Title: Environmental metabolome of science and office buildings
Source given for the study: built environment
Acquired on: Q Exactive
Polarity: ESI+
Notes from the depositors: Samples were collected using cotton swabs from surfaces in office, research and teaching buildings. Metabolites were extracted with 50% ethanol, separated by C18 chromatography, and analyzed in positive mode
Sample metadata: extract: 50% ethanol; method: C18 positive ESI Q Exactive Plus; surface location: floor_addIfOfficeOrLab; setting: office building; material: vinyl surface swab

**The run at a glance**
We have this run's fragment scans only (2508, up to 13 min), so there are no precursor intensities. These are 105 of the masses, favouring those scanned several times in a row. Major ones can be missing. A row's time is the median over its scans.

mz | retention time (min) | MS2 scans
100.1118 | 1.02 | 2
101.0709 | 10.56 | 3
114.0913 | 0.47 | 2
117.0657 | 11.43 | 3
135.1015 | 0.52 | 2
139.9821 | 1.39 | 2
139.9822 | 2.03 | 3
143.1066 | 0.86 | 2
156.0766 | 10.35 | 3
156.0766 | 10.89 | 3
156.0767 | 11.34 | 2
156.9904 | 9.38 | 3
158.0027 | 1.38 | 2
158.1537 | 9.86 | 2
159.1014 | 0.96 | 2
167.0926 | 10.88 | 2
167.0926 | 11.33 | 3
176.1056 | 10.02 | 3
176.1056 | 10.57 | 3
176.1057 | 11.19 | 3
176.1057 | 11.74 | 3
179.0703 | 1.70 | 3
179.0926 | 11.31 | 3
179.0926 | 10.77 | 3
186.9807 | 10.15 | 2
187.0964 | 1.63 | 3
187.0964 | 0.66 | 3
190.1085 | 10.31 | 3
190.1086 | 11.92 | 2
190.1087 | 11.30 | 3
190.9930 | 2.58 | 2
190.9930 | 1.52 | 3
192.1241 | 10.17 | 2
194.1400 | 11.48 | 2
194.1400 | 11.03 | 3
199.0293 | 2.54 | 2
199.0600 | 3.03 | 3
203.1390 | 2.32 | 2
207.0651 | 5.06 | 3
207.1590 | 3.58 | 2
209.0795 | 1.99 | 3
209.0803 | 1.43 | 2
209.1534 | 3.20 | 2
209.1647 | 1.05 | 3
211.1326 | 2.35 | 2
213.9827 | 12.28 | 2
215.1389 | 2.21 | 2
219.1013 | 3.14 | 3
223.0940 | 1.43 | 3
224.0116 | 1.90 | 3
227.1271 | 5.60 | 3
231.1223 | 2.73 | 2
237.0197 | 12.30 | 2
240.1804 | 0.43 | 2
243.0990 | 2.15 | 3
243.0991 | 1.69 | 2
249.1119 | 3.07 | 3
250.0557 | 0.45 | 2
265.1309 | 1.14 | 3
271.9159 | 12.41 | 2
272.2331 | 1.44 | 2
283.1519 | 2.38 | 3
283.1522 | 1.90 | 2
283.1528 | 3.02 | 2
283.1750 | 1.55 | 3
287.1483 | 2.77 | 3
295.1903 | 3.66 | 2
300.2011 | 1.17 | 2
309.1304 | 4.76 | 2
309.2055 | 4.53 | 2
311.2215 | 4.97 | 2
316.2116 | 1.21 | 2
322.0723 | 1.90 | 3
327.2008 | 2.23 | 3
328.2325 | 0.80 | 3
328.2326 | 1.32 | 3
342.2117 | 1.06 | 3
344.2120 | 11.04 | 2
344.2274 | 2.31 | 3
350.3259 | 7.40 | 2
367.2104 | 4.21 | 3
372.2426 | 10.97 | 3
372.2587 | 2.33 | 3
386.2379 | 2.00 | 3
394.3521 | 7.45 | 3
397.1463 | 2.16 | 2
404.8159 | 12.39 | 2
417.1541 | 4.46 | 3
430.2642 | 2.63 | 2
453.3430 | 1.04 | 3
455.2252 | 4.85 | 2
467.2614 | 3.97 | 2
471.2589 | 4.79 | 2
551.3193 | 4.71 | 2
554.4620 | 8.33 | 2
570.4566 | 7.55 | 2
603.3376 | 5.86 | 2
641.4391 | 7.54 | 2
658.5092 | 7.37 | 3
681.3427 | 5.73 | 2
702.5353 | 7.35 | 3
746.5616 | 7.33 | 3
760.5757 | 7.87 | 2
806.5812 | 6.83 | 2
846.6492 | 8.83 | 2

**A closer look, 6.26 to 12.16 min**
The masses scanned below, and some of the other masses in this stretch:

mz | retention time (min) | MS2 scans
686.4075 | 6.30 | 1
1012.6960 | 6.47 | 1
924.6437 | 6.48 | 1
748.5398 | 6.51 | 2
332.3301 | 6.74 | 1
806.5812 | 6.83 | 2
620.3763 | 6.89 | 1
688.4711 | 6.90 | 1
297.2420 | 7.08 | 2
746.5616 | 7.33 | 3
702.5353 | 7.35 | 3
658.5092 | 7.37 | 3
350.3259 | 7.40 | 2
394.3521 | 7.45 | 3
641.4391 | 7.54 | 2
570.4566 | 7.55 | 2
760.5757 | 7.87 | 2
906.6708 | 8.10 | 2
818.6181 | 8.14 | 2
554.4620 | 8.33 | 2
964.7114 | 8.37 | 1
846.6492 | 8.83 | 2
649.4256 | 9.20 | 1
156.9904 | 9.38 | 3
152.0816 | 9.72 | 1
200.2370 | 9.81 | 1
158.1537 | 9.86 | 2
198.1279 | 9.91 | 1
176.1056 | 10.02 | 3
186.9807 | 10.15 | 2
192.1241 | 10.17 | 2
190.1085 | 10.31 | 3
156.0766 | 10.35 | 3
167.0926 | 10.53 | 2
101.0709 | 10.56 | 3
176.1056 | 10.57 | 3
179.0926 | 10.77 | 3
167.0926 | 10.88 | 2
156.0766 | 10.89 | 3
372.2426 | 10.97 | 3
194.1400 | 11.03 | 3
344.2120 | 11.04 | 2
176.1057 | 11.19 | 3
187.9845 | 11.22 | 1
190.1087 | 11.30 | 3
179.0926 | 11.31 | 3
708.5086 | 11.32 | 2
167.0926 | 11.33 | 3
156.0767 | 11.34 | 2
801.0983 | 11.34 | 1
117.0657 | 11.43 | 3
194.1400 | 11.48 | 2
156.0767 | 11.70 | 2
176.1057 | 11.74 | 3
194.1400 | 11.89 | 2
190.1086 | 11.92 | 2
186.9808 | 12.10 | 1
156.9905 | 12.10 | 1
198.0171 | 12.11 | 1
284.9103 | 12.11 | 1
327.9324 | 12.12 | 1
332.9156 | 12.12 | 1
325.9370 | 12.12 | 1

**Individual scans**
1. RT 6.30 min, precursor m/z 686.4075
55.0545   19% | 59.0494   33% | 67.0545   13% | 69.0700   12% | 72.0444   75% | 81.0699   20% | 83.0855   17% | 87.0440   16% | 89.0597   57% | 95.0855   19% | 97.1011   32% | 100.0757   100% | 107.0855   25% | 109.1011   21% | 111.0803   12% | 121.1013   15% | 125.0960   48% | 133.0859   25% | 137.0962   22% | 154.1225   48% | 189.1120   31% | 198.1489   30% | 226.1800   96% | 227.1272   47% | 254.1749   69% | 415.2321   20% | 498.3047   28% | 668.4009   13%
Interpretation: By mass alone: 154.1225 C9H16NO+, 137.0962 C9H13O+, 133.0859 C6H13O3+, 125.0960 C8H13O+, 121.1013 C9H13+, 111.0803 C7H11O+, 109.1011 C8H13+, 107.0855 C8H11+, 100.0757 C5H10NO+, 97.1011 C7H13+, 95.0855 C7H11+, 89.0597 C4H9O2+, 87.0440 C4H7O2+, 83.0855 C6H11+, 81.0699 C6H9+, 72.0444 C3H6NO+, 69.0700 C5H9+, 67.0545 C5H7+, 59.0494 C3H7O+, 55.0545 C4H7+. Often a marker: 133.0859 (polyethylene glycol unit), 89.0597 (polyethylene glycol unit); isomers are possible. Formula candidates: C33H61NNaO12+, score 0.08.

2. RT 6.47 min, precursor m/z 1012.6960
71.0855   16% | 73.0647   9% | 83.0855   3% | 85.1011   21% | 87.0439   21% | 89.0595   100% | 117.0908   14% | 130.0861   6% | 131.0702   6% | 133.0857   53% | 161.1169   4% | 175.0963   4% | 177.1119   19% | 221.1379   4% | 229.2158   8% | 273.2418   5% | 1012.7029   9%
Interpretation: Ion C48H102NO20+, likely [M+NH4]+ of C48H98O20; structure open. (p = 0.77).
Candidates for C48H98O20 [M+NH4]+, with the chance of each:
- CCCCCCCCCCOCCOCCOCCOCCOCCOCCOCCOCCOCCOCCOCCOCCOCCOCCOCCOCCOCCOCCOCCO: 0.46
- not listed: 0.54
Assigned peaks:
- 71.0855 C5H11+
- 73.0647 C4H9O+
- 85.1011 C6H13+
- 87.0439 C4H7O2+
- 89.0595 C4H9O2+
- 117.0908 C6H13O2+
- 131.0702 C6H11O3+
- 133.0857 C6H13O3+
- 175.0963 C8H15O4+
- 177.1119 C8H17O4+
- 229.2158 C14H29O2+
- 273.2418 C16H33O3+
- 1012.7029 precursor

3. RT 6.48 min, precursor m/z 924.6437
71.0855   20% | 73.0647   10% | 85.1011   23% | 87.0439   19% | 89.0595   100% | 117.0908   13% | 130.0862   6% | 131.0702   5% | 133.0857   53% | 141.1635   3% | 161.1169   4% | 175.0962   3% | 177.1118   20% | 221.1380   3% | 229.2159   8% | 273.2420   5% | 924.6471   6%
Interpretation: Tentatively CCCCCCCCCCOCCOCCOCCOCCOCCOCCOCCOCCOCCOCCOCCOCCOCCOCCOCCOCCOCCO or a related isomer (C44H90O18, [M+NH4]+). (p = 0.52).
Candidates for C44H90O18 [M+NH4]+, with the chance of each:
- CCCCCCCCCCOCCOCCOCCOCCOCCOCCOCCOCCOCCOCCOCCOCCOCCOCCOCCOCCOCCO: 0.41
- not listed: 0.59
Assigned peaks:
- 71.0855 C5H11+
- 73.0647 C4H9O+
- 85.1011 C6H13+
- 87.0439 C4H7O2+
- 89.0595 C4H9O2+
- 117.0908 C6H13O2+
- 131.0702 C6H11O3+
- 133.0857 C6H13O3+
- 177.1118 C8H17O4+
- 229.2159 C14H29O2+
- 273.2420 C16H33O3+
- 924.6471 precursor

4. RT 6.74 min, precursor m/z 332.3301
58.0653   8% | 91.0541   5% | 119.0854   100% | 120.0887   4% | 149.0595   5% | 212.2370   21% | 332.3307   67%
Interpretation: Likely dodecyl-[(4-ethylphenyl)methyl]-dimethylazanium, CCCCCCCCCCCC[N+](C)(C)Cc1ccc(CC)cc1 or a close isomer (C23H42N, [M]+). (p = 0.72). Class: Benzene and substituted derivatives.
Assigned peaks:
- 58.0653 C3H8N+
- 91.0541 C7H7+
- 119.0854 C9H11+
- 212.2370 C14H30N+
- 332.3307 precursor

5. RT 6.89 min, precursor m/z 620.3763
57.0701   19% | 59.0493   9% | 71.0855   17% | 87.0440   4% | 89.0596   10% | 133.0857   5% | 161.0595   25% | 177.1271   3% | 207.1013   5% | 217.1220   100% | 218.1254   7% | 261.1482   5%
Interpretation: By mass alone: 89.0596 C4H9O2+, 71.0855 C5H11+, 59.0493 C3H7O+, 57.0701 C4H9+. Formula candidates: C29H54N3O11+, score 0.09.

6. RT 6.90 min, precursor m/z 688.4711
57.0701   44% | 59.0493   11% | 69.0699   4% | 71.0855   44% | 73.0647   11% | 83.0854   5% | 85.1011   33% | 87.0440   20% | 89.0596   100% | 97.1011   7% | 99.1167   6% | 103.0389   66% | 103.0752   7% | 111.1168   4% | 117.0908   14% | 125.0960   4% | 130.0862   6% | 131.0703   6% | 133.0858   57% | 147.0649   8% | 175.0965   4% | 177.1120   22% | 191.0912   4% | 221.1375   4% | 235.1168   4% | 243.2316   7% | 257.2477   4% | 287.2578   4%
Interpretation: By mass alone: 147.0649 C6H11O4+, 133.0858 C6H13O3+, 131.0703 C6H11O3+, 130.0862 C6H12NO2+, 117.0908 C6H13O2+, 103.0752 C5H11O2+, 103.0389 C4H7O3+, 99.1167 C7H15+, 97.1011 C7H13+, 89.0596 C4H9O2+, 87.0440 C4H7O2+, 85.1011 C6H13+, 83.0854 C6H11+, 73.0647 C4H9O+, 71.0855 C5H11+, 59.0493 C3H7O+, 57.0701 C4H9+. Often a marker: 133.0858 (polyethylene glycol unit), 89.0596 (polyethylene glycol unit); isomers are possible.

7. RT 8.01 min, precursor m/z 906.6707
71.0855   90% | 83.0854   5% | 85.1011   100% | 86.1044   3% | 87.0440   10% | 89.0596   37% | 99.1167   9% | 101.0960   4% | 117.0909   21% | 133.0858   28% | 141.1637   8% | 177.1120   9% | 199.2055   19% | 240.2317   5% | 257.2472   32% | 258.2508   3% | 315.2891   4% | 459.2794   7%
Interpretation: Ion C45H96NO16+, likely [M+NH4]+ of C45H92O16; structure open. (p = 0.86).
Candidates for C45H92O16 [M+NH4]+, with the chance of each:
- CCCCCCCCCCOCC(C)OCC(C)OCC(C)OCC(C)OCC(C)OCCOCCOCCOCCOCCOCCOCCOCCOCCOCCO (in silico): 0.22
- not listed: 0.78
Assigned peaks:
- 71.0855 C5H11+
- 83.0854 C6H11+
- 85.1011 C6H13+
- 87.0440 C4H7O2+
- 89.0596 C4H9O2+
- 99.1167 C7H15+
- 101.0960 C6H13O+
- 117.0909 C6H13O2+
- 133.0858 C6H13O3+
- 141.1637 C10H21+
- 177.1120 C8H17O4+
- 199.2055 C13H27O+
- 240.2317 C15H30NO+
- 257.2472 C16H33O2+
- 459.2794 C20H43O11+

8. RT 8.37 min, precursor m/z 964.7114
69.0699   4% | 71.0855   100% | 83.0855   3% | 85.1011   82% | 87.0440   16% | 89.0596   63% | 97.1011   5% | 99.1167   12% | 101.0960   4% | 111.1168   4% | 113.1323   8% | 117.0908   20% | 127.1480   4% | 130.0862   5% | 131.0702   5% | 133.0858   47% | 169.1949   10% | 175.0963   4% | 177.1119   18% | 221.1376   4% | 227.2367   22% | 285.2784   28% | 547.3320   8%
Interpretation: Tentative composition C48H102NO17+. This scan alone may not settle the call. (p = 0.71).
Candidates for C48H98O17 [M+NH4]+, with the chance of each:
- CCCCCCCCCCOCC(C)OCC(C)OCC(C)OCC(C)OCC(C)OCC(C)OCCOCCOCCOCCOCCOCCOCCOCCOCCOCCO (in silico): 0.12
- not listed: 0.88
Assigned peaks:
- 71.0855 C5H11+
- 85.1011 C6H13+
- 87.0440 C4H7O2+
- 89.0596 C4H9O2+
- 97.1011 C7H13+
- 99.1167 C7H15+
- 101.0960 C6H13O+
- 111.1168 C8H15+
- 113.1323 C8H17+
- 117.0908 C6H13O2+
- 131.0702 C6H11O3+
- 133.0858 C6H13O3+
- 169.1949 C12H25+
- 177.1119 C8H17O4+
- 227.2367 C15H31O+
- 285.2784 C18H37O2+
- 547.3320 C24H51O13+

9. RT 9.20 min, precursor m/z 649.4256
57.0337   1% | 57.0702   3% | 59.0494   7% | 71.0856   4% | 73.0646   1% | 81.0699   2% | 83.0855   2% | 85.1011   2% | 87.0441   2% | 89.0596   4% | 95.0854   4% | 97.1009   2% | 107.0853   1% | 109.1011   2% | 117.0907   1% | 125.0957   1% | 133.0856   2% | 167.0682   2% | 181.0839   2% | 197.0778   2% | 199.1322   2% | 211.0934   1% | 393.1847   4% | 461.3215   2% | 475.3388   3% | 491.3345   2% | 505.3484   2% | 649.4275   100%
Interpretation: Tentative composition C35H62NaO9+. This ion alone may not settle the call. (p = 0.54).
Assigned peaks:
- 57.0337 C3H5O+
- 57.0702 C4H9+
- 59.0494 C3H7O+
- 71.0856 C5H11+
- 73.0646 C4H9O+
- 81.0699 C6H9+
- 83.0855 C6H11+
- 85.1011 C6H13+
- 87.0441 C4H7O2+
- 95.0854 C7H11+
- 97.1009 C7H13+
- 107.0853 C8H11+
- 109.1011 C8H13+
- 117.0907 C6H13O2+
- 125.0957 C8H13O+
- 167.0682 C7H12NaO3+
- 181.0839 C8H14NaO3+
- 197.0778 C8H14NaO4+
- 199.1322 C11H19O3+
- 211.0934 C9H16NaO4+
- 475.3388 C27H48NaO5+
- 491.3345 C27H48NaO6+
- 505.3484 C28H50NaO6+
- 649.4275 precursor

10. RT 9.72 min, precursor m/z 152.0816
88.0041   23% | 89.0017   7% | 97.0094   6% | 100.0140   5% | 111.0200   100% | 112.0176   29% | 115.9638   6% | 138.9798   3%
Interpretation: Tentative composition C7H10N3O+. The call may need more than this one scan. Some main peaks are unassigned, so the spectrum may be mixed.

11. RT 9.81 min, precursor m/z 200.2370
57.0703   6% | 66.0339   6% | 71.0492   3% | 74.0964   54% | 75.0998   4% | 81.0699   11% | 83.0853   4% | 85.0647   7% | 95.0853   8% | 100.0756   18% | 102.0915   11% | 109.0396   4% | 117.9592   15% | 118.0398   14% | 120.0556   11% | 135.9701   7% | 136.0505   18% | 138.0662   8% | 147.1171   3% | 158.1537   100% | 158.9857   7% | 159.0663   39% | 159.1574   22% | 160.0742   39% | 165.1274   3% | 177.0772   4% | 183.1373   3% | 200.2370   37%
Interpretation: Ion formula C13H30N+; adduct and structure open. Some main peaks are unassigned, so the spectrum may be mixed.

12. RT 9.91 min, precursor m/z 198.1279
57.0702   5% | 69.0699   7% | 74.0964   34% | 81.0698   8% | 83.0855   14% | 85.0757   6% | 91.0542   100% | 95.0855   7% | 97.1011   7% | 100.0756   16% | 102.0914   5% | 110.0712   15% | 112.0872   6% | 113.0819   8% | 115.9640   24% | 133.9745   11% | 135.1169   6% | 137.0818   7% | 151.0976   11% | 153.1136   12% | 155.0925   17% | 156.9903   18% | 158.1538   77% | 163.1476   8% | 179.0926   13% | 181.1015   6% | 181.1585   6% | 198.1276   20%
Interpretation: Ion formula C14H16N+; adduct and structure open. Some main peaks are unassigned, so the spectrum may be mixed.

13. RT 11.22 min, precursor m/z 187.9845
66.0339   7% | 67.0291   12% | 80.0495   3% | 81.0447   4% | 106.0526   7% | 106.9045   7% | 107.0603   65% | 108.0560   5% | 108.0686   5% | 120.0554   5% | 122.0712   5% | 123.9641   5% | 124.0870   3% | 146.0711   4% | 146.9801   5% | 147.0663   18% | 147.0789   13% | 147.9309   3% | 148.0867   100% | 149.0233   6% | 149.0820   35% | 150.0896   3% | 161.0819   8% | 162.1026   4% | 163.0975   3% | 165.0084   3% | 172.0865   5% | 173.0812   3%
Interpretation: By mass alone: 67.0291 C3H3N2+.

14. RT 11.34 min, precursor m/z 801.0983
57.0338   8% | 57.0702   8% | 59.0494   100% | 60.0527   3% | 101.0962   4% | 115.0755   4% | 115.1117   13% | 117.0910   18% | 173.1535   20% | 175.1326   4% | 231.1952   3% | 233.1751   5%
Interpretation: By mass alone: 173.1535 C10H21O2+, 117.0910 C6H13O2+, 115.1117 C7H15O+, 59.0494 C3H7O+, 57.0702 C4H9+, 57.0338 C3H5O+.

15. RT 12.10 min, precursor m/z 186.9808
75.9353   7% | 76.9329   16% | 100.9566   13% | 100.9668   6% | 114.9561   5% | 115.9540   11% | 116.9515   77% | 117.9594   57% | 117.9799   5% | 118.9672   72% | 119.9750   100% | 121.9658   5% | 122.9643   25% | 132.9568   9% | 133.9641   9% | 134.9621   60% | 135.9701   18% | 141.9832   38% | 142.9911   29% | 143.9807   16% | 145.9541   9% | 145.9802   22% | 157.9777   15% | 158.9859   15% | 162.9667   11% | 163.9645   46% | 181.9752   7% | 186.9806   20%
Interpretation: Likely inorganic or metal-containing ion. (p = 0.80)

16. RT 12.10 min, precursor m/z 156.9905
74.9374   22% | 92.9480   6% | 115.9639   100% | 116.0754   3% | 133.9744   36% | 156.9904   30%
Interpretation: Likely inorganic or metal-containing ion. (p = 0.80)

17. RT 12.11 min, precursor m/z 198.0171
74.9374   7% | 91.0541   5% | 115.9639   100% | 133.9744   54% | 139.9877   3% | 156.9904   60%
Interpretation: Likely inorganic or metal-containing ion. (p = 0.80)

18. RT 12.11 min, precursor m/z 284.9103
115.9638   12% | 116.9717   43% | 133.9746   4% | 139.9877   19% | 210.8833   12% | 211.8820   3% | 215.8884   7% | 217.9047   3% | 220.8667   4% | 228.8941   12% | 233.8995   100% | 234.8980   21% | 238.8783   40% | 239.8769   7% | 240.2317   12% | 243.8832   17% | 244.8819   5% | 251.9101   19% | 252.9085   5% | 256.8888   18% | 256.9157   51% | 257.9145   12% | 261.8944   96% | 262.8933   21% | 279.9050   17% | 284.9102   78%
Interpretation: Likely inorganic or metal-containing ion. (p = 0.80)

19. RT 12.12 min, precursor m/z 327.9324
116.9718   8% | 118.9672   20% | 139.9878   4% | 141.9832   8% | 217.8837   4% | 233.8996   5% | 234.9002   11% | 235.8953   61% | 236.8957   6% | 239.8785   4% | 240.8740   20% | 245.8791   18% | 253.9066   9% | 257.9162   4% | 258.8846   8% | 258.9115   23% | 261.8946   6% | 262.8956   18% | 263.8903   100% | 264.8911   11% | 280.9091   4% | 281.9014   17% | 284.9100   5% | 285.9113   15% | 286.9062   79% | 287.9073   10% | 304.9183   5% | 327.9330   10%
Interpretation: Likely inorganic or metal-containing ion. (p = 0.80)

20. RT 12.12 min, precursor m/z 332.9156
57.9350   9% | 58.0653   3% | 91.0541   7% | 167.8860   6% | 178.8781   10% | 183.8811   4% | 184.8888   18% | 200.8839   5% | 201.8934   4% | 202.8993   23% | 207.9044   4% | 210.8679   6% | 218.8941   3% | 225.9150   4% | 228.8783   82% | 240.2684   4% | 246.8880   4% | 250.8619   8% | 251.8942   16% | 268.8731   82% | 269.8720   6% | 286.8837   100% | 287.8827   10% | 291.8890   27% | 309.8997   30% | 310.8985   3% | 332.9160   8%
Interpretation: Likely inorganic or metal-containing ion. (p = 0.80)

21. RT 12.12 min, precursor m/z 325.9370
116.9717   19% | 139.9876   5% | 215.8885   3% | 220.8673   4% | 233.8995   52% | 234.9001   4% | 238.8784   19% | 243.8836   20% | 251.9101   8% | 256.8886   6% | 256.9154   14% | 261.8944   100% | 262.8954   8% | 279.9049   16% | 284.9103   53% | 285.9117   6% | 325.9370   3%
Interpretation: Likely inorganic or metal-containing ion. (p = 0.80)

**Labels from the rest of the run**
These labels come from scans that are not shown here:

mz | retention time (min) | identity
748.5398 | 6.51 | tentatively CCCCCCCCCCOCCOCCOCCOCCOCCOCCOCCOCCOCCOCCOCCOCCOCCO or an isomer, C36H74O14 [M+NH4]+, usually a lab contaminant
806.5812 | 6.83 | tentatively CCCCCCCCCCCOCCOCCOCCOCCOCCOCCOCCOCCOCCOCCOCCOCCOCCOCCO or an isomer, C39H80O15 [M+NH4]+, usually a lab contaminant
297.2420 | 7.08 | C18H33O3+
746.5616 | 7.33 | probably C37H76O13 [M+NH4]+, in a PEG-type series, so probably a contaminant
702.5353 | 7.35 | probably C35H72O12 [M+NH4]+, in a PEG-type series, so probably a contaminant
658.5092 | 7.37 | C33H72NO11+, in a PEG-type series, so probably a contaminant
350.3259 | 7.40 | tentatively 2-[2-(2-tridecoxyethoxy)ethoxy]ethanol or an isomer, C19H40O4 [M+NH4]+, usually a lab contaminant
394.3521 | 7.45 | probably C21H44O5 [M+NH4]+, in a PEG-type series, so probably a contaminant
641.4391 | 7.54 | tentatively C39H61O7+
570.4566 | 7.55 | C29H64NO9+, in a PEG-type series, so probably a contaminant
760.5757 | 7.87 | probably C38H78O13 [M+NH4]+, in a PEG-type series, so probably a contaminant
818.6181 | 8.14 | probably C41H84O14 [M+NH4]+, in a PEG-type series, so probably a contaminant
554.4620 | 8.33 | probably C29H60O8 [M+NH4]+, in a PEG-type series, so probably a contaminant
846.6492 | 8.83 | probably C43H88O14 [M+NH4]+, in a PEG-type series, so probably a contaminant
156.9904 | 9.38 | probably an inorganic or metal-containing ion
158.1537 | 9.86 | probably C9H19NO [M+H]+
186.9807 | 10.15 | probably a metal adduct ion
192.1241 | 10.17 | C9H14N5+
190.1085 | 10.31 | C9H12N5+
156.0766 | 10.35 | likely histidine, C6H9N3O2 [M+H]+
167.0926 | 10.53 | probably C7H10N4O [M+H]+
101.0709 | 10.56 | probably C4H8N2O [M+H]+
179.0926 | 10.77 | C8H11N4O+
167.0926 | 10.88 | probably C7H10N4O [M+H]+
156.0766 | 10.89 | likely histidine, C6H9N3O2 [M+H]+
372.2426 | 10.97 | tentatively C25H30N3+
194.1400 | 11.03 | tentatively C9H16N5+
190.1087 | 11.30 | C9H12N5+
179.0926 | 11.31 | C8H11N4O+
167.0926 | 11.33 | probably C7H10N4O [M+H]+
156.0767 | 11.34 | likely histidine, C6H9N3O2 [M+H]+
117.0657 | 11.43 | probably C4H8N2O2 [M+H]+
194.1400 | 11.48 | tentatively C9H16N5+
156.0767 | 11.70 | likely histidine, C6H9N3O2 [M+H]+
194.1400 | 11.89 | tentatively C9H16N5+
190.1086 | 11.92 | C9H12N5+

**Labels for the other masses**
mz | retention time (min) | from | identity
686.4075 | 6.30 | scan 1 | unknown
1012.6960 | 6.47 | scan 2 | probably C48H98O20 [M+NH4]+
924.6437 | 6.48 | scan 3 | tentatively CCCCCCCCCCOCCOCCOCCOCCOCCOCCOCCOCCOCCOCCOCCOCCOCCOCCOCCOCCOCCO or an isomer, C44H90O18 [M+NH4]+, usually a lab contaminant
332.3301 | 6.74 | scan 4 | likely dodecyl-[(4-ethylphenyl)methyl]-dimethylazanium or an isomer, C23H42N [M]+, usually a lab contaminant
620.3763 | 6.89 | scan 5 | unknown
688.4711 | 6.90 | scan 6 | unknown
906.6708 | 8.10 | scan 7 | probably C45H92O16 [M+NH4]+, in a PEG-type series, so probably a contaminant
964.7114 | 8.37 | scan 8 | tentatively C48H102NO17+, in a PEG-type series, so probably a contaminant
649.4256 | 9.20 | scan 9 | tentatively C35H62NaO9+
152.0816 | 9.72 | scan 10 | tentatively C7H10N3O+ (the spectrum may be mixed)
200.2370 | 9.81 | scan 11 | probably C13H30N+ (the spectrum may be mixed)
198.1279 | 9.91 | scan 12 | probably C14H16N+ (the spectrum may be mixed)
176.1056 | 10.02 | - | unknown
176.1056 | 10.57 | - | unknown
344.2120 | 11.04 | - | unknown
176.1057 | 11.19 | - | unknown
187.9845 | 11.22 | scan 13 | unknown
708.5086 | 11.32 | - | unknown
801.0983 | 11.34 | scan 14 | unknown
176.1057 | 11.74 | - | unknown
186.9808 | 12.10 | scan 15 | probably an inorganic or metal-containing ion
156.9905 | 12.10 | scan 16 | probably an inorganic or metal-containing ion
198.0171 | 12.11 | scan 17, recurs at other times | probably an inorganic or metal-containing ion (perhaps background, or a peak's tail)
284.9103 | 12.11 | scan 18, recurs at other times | probably an inorganic or metal-containing ion (perhaps background, or a peak's tail)
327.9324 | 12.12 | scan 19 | probably an inorganic or metal-containing ion
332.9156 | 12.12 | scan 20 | probably an inorganic or metal-containing ion
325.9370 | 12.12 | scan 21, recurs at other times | probably an inorganic or metal-containing ion (perhaps background, or a peak's tail)